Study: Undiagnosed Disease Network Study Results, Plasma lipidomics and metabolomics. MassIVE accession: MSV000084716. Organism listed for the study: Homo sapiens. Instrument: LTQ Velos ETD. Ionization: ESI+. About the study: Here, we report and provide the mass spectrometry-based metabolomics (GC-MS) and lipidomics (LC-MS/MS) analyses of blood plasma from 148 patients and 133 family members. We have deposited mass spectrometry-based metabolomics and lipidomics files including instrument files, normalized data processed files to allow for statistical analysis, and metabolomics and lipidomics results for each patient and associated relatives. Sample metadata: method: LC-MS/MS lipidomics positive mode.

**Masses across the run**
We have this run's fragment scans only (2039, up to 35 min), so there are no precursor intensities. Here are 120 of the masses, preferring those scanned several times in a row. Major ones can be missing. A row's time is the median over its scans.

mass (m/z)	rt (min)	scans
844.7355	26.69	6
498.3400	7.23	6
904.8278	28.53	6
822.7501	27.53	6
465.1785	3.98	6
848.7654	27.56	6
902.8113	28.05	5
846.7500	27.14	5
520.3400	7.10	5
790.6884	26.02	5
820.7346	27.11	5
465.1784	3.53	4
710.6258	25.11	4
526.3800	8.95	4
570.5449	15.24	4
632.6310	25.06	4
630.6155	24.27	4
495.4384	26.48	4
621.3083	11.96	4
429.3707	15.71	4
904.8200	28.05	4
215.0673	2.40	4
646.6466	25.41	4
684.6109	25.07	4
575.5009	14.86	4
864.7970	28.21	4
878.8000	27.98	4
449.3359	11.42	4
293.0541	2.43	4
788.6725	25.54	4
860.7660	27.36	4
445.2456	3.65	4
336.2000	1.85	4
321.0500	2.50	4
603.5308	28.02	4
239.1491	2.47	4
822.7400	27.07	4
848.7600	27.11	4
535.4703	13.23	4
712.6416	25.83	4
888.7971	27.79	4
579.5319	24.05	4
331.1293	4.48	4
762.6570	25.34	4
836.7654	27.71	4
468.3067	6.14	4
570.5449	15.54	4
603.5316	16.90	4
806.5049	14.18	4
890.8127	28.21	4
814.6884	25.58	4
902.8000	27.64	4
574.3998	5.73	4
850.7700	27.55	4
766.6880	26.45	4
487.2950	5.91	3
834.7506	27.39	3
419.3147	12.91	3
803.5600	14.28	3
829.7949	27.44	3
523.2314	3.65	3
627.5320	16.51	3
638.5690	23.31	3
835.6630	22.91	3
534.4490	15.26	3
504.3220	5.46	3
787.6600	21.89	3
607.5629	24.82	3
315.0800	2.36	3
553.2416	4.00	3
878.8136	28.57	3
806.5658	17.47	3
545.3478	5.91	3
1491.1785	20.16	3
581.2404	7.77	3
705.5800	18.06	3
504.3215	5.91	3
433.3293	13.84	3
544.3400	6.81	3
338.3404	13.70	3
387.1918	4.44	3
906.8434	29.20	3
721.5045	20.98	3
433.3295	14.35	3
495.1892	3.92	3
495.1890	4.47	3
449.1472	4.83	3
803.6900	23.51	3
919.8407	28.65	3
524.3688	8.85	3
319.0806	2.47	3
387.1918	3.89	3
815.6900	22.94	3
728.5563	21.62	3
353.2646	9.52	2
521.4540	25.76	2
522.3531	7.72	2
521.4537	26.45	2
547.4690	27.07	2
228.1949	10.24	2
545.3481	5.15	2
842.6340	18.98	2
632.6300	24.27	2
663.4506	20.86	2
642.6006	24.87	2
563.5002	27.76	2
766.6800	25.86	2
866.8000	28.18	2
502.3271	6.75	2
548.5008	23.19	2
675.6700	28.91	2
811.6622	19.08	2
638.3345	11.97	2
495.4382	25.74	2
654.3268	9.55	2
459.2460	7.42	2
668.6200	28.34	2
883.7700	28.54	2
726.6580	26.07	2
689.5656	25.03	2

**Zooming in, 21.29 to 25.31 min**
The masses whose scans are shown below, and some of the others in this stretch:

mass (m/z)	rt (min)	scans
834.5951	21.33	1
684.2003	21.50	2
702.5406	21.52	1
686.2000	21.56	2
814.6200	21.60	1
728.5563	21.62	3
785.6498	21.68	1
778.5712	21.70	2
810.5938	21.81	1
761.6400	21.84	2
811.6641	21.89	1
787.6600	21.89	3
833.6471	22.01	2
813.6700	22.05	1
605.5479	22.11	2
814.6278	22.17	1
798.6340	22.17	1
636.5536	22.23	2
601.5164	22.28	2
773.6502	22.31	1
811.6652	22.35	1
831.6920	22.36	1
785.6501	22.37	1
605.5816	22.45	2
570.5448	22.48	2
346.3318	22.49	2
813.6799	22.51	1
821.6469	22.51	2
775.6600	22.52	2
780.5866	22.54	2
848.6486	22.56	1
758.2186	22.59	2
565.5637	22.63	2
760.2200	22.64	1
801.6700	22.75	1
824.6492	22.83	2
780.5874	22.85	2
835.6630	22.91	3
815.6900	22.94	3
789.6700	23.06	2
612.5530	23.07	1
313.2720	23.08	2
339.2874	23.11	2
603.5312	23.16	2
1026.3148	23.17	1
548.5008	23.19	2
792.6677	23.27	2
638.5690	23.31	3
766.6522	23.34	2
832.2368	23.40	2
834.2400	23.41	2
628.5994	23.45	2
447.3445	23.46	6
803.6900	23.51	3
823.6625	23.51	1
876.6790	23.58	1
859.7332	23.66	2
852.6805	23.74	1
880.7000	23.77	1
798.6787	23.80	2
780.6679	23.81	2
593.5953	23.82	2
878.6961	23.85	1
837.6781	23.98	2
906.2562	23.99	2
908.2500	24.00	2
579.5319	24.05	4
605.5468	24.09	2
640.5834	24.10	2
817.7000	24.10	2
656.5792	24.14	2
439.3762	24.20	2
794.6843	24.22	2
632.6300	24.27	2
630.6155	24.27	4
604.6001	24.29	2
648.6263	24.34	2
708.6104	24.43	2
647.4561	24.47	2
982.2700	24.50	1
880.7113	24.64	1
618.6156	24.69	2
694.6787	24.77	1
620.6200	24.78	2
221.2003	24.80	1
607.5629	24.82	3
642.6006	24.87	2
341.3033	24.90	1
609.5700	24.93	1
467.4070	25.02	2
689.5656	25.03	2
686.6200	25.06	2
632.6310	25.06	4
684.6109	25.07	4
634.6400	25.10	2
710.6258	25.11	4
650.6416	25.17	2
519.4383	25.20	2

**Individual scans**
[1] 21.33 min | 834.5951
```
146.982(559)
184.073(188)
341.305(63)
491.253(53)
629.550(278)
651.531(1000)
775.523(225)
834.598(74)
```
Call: Tentative composition C46H86NNaO8P+. Class: Glycerophospholipids.
Assigned peaks: 146.982 C2H5NaO4P+ | 341.305 C21H41O3+ | 491.253 C25H41NaO6P+ | 629.550 C41H73O4+ | 775.523 C43H77NaO8P+ (C3H9N lost) | 834.598 C46H86NNaO8P+ (precursor)

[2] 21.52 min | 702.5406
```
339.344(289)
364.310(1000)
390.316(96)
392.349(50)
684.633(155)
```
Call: Tentative composition C39H77NO7P+.

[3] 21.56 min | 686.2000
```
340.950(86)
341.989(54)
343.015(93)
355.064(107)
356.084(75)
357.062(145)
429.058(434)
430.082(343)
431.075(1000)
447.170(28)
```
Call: Reads as siloxane background ion. A better scan would help confirm this.

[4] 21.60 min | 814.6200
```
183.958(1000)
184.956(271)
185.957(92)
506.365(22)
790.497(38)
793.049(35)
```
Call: Tentative composition C46H87NO8P+. What was isolated is the M+2 isotope of that ion.

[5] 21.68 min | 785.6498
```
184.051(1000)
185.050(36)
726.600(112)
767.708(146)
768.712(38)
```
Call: Probably SM 40:2;O2, C45H89N2O6P, as [M+H]+. A better scan would help confirm this.
Assigned peaks: 184.051 C12H8O2+•

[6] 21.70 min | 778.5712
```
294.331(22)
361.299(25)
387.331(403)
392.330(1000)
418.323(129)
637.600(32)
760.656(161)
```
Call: Composition C45H81NO7P+; not identified further. A better scan would help confirm this.
Assigned peaks: 392.330 C28H42N+

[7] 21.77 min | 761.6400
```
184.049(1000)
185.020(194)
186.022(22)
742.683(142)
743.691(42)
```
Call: A weak lead: SM 38:1;O2, C43H87N2O6P, [M+H]+. What was isolated is the M+2 isotope of that ion.

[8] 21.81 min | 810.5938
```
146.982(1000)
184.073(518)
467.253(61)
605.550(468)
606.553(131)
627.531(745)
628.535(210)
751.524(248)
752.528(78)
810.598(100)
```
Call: Composition C44H86NNaO8P+; not identified further. A better scan would help confirm this.
Assigned peaks: 146.982 C2H5NaO4P+ | 467.253 C23H41NaO6P+ | 605.550 C39H73O4+ | 627.531 C39H72NaO4+ | 751.524 C41H77NaO8P+ (C3H9N lost) | 810.598 C44H86NNaO8P+ (precursor)

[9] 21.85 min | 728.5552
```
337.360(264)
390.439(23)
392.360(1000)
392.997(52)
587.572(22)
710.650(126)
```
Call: Composition C41H79NO7P+; not identified further. A better scan would help confirm this.

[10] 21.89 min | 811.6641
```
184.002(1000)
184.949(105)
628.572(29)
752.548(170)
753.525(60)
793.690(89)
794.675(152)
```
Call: Tentative composition C47H92N2O6P+. A better scan would help confirm this.

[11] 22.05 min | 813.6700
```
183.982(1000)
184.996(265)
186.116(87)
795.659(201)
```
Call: Tentative composition C47H92N2O6P+. What was isolated is the M+2 isotope of that ion.

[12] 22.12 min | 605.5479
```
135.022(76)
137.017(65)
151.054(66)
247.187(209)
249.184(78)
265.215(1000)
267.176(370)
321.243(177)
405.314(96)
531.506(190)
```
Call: C39H73O4+; most likely C39H74O5 as [M+H-H2O]+. No structure assigned. A better scan would help confirm this.
Assigned peaks: 249.184 C16H25O2+ | 265.215 C17H29O2+ | 321.243 C20H33O3+

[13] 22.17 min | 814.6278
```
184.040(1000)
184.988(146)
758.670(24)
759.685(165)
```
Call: Tentative composition C46H89NO8P+.

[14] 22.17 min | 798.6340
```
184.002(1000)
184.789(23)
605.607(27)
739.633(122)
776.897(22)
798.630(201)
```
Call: Tentative composition C46H89NO7P+. A better scan would help confirm this.

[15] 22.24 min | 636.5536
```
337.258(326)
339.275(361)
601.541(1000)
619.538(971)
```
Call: Tentative composition C39H74NO5+. A better scan would help confirm this.

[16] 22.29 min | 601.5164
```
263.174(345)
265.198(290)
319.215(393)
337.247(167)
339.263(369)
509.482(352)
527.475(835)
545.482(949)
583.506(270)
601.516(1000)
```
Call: Tentative composition C39H69O4+. A better scan would help confirm this. Much of the strong signal is not assigned to this ion.

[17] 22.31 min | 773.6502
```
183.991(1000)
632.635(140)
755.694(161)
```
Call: Probably PE-Cer 42:1;O2, C44H89N2O6P, as [M+H]+.
Assigned peaks: 183.991 C7H5O4P+•

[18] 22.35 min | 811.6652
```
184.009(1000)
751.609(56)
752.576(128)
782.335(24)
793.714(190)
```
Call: Tentative composition C47H92N2O6P+. A better scan would help confirm this.

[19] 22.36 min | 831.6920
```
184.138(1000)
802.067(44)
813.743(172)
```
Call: Tentative composition C47H96N2O7P+. A better scan would help confirm this.

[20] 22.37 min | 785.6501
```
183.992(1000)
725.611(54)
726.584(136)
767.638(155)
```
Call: Composition C45H90N2O6P+; not identified further.
Assigned peaks: 183.992 C7H5O4P+•

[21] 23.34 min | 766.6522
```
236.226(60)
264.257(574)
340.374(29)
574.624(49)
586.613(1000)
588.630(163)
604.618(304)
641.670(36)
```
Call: Composition C46H88NO7+; not identified further. A better scan would help confirm this.

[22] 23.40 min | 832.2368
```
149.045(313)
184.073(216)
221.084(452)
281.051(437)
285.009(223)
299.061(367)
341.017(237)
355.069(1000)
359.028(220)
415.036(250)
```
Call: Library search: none. Formula: undetermined. Small ions: 149.045 C5H9O5+.

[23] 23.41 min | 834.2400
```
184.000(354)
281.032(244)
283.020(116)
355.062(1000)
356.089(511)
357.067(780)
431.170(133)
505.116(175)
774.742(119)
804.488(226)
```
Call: Reads as siloxane background ion. A better scan would help confirm this.

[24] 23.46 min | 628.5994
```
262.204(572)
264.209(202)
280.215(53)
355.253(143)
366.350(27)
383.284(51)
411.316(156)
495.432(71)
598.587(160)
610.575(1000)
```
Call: Composition C42H78NO2+; not identified further. A better scan would help confirm this. Much of the strong signal is not assigned to this ion.

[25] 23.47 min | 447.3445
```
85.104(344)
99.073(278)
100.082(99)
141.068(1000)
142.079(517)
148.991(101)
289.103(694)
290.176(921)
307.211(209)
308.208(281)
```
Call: Tentative composition C28H47O4+. A better scan would help confirm this. Much of the strong signal is not assigned to this ion.

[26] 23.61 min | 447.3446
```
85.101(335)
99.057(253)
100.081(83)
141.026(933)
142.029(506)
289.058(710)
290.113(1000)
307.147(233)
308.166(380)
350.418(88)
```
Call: Tentative composition C28H47O4+. A better scan would help confirm this. Much of the strong signal is not assigned to this ion.

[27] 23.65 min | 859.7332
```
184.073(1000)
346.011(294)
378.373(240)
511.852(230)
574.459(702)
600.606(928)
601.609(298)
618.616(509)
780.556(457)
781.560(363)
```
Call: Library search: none. Formula: undetermined.

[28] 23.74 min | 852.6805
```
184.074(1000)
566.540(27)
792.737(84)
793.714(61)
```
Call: Lipid: PC O-42:4 (C50H94NO7P, [M+H]+). Only the total of carbons and double bonds is known.

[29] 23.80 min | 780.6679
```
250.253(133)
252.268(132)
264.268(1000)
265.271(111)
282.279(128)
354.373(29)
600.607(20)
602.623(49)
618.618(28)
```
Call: Composition C47H90NO7+; not identified further. Class: Sphingolipids.
Assigned peaks: 250.253 C17H32N+ | 252.268 C17H34N+ | 264.268 C18H34N+ | 282.279 C18H36NO+ | 602.623 C41H80NO+

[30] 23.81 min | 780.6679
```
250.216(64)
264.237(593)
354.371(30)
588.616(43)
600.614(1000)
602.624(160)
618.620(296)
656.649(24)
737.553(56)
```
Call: Composition C47H90NO7+; not identified further. A better scan would help confirm this.

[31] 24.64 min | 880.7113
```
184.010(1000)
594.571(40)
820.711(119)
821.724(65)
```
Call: Tentative composition C52H99NO7P+. A better scan would help confirm this. Much of the strong signal is not assigned to this ion.

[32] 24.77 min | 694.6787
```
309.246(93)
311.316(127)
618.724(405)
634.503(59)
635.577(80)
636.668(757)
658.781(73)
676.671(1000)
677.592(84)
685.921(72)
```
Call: Reads as inorganic or metal-containing ion.

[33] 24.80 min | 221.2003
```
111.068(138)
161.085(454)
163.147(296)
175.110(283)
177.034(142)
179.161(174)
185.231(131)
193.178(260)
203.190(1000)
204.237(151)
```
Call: Tentative composition C14H25N2+. A better scan would help confirm this. Much of the strong signal is not assigned to this ion.

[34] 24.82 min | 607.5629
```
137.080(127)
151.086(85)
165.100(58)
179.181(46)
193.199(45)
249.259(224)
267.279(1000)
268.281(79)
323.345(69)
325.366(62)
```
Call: Composition C39H75O4+; not identified further. A better scan would help confirm this.

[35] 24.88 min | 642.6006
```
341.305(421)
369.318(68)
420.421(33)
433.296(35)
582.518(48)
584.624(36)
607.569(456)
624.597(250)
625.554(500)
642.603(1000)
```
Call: Tentative composition C39H80NO5+.

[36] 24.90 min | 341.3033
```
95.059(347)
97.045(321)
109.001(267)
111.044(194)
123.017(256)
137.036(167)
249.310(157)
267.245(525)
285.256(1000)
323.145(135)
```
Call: Tentative composition C21H41O3+. Much of the strong signal is not assigned to this ion.

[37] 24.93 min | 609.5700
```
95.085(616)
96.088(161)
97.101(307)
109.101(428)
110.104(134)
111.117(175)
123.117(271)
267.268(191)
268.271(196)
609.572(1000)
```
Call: Tentative composition C39H75O4+. What was isolated is the M+2 isotope of that ion.

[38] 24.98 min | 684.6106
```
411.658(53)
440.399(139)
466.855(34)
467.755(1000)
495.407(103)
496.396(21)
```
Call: Composition C41H82NO6+; not identified further. A better scan would help confirm this. Much of the strong signal is not assigned to this ion.

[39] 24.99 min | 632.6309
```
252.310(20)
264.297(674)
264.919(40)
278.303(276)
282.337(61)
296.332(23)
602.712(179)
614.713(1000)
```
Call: Composition C42H82NO2+; not identified further. A better scan would help confirm this. Much of the strong signal is not assigned to this ion.

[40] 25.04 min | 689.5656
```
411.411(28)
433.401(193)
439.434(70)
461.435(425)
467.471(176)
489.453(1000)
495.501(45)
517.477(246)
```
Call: Composition C41H78NaO6+; not identified further. A better scan would help confirm this.

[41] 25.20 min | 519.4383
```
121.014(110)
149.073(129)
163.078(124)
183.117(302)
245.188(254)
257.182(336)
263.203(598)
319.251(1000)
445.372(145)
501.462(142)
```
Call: Composition C33H59O4+; not identified further. A better scan would help confirm this. Much of the strong signal is not assigned to this ion.

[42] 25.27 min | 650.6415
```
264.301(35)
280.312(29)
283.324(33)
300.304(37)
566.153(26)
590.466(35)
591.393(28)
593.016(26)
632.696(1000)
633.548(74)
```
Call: Composition C42H84NO3+; not identified further. A better scan would help confirm this. Much of the strong signal is not assigned to this ion.

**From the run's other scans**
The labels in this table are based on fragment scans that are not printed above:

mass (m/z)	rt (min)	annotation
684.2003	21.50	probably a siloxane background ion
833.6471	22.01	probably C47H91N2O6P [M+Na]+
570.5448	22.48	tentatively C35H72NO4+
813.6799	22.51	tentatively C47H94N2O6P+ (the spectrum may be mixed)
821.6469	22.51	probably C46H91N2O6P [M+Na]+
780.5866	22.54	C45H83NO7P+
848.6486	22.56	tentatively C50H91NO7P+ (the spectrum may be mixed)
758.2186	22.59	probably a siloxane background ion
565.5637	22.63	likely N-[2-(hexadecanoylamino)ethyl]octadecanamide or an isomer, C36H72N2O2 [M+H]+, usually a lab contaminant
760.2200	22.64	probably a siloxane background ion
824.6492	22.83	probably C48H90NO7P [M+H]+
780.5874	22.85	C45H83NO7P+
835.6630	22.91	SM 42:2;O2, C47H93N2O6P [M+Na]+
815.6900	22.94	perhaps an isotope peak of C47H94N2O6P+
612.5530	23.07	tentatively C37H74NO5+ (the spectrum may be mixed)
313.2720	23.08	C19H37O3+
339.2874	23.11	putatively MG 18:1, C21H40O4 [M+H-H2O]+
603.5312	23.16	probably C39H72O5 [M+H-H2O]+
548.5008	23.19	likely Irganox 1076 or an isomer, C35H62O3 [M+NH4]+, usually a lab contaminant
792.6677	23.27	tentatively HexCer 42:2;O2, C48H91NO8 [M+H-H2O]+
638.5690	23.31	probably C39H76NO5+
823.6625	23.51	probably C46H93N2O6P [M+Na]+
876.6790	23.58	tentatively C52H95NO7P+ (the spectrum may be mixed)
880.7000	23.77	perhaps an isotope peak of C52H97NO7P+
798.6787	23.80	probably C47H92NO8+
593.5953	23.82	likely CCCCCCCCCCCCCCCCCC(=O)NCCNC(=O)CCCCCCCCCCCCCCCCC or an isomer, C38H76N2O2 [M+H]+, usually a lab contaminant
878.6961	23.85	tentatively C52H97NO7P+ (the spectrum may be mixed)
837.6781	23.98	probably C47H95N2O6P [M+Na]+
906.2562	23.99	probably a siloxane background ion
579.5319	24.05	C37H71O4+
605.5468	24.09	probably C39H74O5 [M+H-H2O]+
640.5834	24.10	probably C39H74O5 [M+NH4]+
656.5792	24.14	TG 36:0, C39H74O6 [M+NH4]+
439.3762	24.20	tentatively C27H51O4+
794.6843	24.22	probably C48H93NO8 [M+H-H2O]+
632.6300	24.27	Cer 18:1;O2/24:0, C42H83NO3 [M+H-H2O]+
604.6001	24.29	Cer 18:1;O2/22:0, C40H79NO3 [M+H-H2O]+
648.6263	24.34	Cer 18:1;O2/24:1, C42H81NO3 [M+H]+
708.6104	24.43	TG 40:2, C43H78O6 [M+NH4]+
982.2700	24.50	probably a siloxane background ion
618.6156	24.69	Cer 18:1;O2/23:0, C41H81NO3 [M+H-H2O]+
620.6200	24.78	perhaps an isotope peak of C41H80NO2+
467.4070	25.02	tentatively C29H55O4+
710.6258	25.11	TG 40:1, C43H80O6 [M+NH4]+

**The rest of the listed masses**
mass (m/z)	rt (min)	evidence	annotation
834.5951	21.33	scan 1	tentatively C46H86NNaO8P+
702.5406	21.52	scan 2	tentatively C39H77NO7P+
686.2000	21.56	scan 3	probably a siloxane background ion
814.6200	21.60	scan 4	perhaps an isotope peak of C46H87NO8P+
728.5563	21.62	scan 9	probably C41H79NO7P+
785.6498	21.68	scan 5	likely SM 40:2;O2, C45H89N2O6P [M+H]+
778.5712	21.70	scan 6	probably C45H81NO7P+
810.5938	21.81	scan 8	probably C44H86NNaO8P+
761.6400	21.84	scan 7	perhaps an isotope peak of C43H88N2O6P+
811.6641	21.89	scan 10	tentatively C47H92N2O6P+
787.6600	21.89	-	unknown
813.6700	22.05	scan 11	perhaps an isotope peak of C47H92N2O6P+
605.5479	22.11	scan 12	probably C39H74O5 [M+H-H2O]+
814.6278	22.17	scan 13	tentatively C46H89NO8P+
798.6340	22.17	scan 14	tentatively C46H89NO7P+
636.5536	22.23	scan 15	tentatively C39H74NO5+
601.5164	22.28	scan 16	tentatively C39H69O4+ (the spectrum may be mixed)
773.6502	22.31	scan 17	likely PE-Cer 42:1;O2, C44H89N2O6P [M+H]+
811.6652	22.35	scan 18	tentatively C47H92N2O6P+
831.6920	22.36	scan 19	tentatively C47H96N2O7P+
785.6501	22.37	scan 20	C45H90N2O6P+
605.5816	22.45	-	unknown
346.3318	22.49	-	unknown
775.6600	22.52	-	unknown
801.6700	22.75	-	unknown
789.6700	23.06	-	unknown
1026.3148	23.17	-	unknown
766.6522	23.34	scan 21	probably C46H88NO7+
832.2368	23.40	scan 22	unknown
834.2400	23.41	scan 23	probably a siloxane background ion
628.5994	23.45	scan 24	probably C42H78NO2+ (the spectrum may be mixed)
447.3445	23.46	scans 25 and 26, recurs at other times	tentatively C28H47O4+ (the spectrum may be mixed) (perhaps background, or a peak's tail)
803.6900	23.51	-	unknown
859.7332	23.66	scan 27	unknown
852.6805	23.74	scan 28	PC O-42:4, C50H94NO7P [M+H]+
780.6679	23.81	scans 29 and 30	C47H90NO7+
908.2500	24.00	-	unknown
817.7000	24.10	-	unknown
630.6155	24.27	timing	probably [M+H-H2O]+ of the molecule that gives 648.6263 (Cer 18:1;O2/24:1)
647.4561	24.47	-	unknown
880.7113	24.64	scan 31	tentatively C52H99NO7P+ (the spectrum may be mixed)
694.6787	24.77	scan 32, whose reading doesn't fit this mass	unknown
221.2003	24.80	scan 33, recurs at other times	tentatively C14H25N2+ (the spectrum may be mixed) (perhaps background, or a peak's tail)
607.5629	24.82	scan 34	probably C39H75O4+
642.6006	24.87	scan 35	tentatively C39H80NO5+
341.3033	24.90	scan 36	tentatively C21H41O3+ (the spectrum may be mixed)
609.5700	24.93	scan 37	perhaps an isotope peak of C39H75O4+
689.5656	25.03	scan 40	probably C41H78NaO6+
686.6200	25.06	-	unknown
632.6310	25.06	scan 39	probably C42H82NO2+ (the spectrum may be mixed)
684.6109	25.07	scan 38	probably C41H82NO6+ (the spectrum may be mixed)
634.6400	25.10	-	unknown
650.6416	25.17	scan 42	probably C42H84NO3+ (the spectrum may be mixed)
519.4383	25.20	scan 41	probably C33H59O4+ (the spectrum may be mixed)

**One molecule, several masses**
- At 24.34 min, 2 masses probably come from one molecule, Cer 18:1;O2/24:1 (C42H81NO3): 648.6263 [M+H]+ and 630.6155 [M+H-H2O]+.